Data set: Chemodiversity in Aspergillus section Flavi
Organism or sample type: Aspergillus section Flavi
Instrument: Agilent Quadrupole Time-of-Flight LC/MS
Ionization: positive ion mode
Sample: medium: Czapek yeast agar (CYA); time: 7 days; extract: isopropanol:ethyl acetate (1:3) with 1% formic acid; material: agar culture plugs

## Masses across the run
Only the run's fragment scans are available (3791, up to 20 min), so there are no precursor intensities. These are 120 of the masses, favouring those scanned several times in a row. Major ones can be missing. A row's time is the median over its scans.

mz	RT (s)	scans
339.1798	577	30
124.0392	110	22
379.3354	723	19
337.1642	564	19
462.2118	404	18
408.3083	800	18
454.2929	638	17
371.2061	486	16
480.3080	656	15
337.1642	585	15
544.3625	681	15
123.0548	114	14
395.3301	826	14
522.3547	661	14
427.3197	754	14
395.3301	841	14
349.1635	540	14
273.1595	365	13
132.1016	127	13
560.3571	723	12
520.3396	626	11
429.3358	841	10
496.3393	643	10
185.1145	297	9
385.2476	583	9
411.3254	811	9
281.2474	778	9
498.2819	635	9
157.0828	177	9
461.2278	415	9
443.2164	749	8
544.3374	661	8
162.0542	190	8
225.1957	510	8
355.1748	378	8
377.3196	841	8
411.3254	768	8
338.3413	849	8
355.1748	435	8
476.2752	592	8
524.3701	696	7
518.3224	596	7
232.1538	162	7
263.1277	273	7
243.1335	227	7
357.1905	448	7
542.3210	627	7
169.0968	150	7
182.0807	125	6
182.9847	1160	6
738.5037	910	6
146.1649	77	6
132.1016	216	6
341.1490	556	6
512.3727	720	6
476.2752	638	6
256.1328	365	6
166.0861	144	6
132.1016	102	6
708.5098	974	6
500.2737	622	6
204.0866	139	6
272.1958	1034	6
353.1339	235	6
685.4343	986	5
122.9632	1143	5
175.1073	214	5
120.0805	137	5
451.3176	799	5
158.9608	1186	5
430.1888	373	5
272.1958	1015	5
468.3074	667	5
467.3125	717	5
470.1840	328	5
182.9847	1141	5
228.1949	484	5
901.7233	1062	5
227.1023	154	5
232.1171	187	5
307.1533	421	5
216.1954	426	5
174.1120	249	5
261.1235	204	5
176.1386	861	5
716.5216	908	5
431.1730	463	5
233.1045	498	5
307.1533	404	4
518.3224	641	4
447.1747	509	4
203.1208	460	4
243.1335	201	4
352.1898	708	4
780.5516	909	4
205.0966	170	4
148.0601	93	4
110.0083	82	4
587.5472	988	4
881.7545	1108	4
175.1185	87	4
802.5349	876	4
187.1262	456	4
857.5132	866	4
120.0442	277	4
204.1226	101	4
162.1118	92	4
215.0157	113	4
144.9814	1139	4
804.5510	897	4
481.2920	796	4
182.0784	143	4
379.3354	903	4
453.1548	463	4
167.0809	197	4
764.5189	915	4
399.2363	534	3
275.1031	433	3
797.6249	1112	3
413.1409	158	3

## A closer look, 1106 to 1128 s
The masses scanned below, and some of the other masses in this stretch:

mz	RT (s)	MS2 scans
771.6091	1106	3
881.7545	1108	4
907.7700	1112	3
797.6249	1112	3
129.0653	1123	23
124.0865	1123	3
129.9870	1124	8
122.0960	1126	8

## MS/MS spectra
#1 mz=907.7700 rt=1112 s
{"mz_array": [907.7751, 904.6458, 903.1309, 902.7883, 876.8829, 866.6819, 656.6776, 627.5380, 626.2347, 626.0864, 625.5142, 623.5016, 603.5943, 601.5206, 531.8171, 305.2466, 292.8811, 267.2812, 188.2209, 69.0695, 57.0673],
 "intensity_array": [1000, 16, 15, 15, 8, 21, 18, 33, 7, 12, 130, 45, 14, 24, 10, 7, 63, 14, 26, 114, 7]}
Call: Tentative composition C57H104NaO6+.
Annotated peaks: 69.0695 C5H9+; 305.2466 C20H33O2+; 623.5016 C39H68NaO4+; 625.5142 C39H70NaO4+; 907.7751 C57H104NaO6+ precursor

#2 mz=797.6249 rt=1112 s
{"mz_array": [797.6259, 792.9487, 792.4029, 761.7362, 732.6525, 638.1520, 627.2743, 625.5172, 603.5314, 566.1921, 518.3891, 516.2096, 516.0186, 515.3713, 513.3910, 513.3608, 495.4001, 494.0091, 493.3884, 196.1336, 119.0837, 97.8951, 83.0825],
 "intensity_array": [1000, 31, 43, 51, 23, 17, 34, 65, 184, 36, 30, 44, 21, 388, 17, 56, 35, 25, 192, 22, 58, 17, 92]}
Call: Tentative composition C48H86NaO7+.
Annotated peaks: 493.3884 C30H53O5+; 495.4001 C28H56NaO5+; 797.6259 C48H86NaO7+ precursor

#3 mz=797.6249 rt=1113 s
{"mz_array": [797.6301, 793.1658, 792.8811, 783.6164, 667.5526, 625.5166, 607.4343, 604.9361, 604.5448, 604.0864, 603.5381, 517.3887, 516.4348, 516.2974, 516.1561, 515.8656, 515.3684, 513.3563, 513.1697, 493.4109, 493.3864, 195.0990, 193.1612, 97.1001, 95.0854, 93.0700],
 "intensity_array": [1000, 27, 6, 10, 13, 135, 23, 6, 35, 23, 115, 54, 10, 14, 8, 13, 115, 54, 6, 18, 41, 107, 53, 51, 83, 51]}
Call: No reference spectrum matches. No confident formula. Low-mass fragments fit 95.0854 C7H11+, 93.0700 C7H9+.

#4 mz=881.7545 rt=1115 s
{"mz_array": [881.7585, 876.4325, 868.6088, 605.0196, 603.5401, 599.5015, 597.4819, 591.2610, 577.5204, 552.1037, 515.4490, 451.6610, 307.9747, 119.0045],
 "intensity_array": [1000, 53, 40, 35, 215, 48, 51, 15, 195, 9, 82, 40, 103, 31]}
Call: Tentative composition C55H102NaO6+.

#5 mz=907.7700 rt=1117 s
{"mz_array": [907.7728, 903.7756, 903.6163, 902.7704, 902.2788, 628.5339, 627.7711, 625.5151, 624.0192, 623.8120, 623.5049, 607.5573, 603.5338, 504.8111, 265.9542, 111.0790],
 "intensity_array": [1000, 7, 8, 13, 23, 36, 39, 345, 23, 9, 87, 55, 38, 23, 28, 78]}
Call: Tentative composition C57H104NaO6+.
Annotated peaks: 603.5338 C39H71O4+; 907.7728 C57H104NaO6+ precursor

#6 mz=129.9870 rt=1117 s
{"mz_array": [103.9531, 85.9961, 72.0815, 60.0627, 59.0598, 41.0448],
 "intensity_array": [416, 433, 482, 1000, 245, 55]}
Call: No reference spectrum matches. No confident formula. Losses from the precursor: CO2 to 85.9961.

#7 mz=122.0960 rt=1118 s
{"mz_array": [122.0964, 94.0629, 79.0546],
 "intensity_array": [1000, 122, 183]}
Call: Ion formula C8H12N+; adduct and structure open. A better scan would help confirm this.
Annotated peaks: 79.0546 C6H7+; 122.0964 C8H12N+ precursor

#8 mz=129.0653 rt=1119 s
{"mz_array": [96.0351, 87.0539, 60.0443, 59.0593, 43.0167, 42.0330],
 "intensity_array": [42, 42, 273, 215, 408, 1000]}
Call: Tentative composition C5H9N2O2+.
Annotated peaks: 42.0330 C2H4N+; 59.0593 C2H7N2+; 60.0443 C2H6NO+
Structure candidates, most likely first: CC(=O)NCC(N)C(=O)O as [M+H-H2O]+ 0.09; N-(2-oxoazetidin-3-yl)acetamide, CC(=O)NC1CNC1=O as [M+H]+ 0.04; not listed 0.87

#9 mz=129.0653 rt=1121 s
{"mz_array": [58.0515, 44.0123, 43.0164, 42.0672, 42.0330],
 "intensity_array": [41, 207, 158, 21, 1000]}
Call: Likely formula C5H8N2O2 ([M+H]+, ion C5H9N2O2+).
Annotated peaks: 42.0330 C2H4N+; 44.0123 CH2NO+

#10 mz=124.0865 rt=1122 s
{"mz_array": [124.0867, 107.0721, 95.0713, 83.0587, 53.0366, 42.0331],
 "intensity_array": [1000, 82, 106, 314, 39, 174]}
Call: Ion formula C6H10N3+; adduct and structure open.

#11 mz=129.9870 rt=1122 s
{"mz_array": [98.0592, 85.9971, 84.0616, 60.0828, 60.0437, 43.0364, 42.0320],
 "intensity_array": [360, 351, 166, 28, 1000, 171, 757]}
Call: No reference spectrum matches. No confident formula. Losses from the precursor: CO2 to 85.9971.

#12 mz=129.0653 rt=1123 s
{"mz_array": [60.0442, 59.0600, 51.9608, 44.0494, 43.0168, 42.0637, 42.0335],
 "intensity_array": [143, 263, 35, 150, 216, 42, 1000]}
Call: Tentative composition C5H9N2O2+.
Annotated peaks: 42.0335 C2H4N+; 43.0168 C2H3O+; 44.0494 C2H6N+; 59.0600 C2H7N2+; 60.0442 C2H6NO+
Structure candidates, most likely first: CC(=O)NCC(N)C(=O)O as [M+H-H2O]+ 0.09; N-(2-oxoazetidin-3-yl)acetamide, CC(=O)NC1CNC1=O as [M+H]+ 0.04; not listed 0.87

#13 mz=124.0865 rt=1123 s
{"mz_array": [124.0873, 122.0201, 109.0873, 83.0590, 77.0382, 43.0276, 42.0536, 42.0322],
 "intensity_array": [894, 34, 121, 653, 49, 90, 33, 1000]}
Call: Ion formula C6H10N3+; adduct and structure open. A better scan would help confirm this.

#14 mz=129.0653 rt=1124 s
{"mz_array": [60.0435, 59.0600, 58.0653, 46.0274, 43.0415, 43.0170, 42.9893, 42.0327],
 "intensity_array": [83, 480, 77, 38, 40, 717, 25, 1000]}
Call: Tentative composition C5H9N2O2+.
Annotated peaks: 42.0327 C2H4N+; 43.0170 C2H3O+; 58.0653 C3H8N+; 59.0600 C2H7N2+; 60.0435 C2H6NO+
Structure candidates, most likely first: CC(=O)NCC(N)C(=O)O as [M+H-H2O]+ 0.09; N-(2-oxoazetidin-3-yl)acetamide, CC(=O)NC1CNC1=O as [M+H]+ 0.04; not listed 0.87

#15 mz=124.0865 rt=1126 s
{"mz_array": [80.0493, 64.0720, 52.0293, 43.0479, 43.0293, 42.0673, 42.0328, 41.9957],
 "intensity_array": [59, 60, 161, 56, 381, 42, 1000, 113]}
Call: Likely formula C6H9N3 ([M+H]+, ion C6H10N3+). A better scan would help confirm this.
Annotated peaks: 42.0328 C2H4N+; 80.0493 C5H6N+
Structure candidates for C6H9N3 [M+H]+, most likely first: benzene-1,3,5-triamine, Nc1cc(N)cc(N)c1 0.31; 3,3'-Iminobispropanenitrile, N#CCCNCCC#N 0.07; benzene-1,2,4-triamine, Nc1ccc(N)c(N)c1 0.06; 2-amino-4,6-dimethylpyrimidine, Cc1cc(C)nc(N)n1 0.04; not listed 0.52

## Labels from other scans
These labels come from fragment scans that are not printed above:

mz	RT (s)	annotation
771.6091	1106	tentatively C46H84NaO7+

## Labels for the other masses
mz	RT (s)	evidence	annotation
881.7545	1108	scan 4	tentatively C55H102NaO6+
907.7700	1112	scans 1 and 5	tentatively C57H104NaO6+
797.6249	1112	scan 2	tentatively C48H86NaO7+
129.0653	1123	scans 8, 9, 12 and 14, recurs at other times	probably C5H8N2O2 [M+H]+ (perhaps background, or a peak's tail)
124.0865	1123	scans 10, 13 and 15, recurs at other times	probably C6H9N3 [M+H]+ (perhaps background, or a peak's tail)
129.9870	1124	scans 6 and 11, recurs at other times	unassigned (perhaps background, or a peak's tail)
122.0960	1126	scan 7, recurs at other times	probably C8H12N+ (perhaps background, or a peak's tail)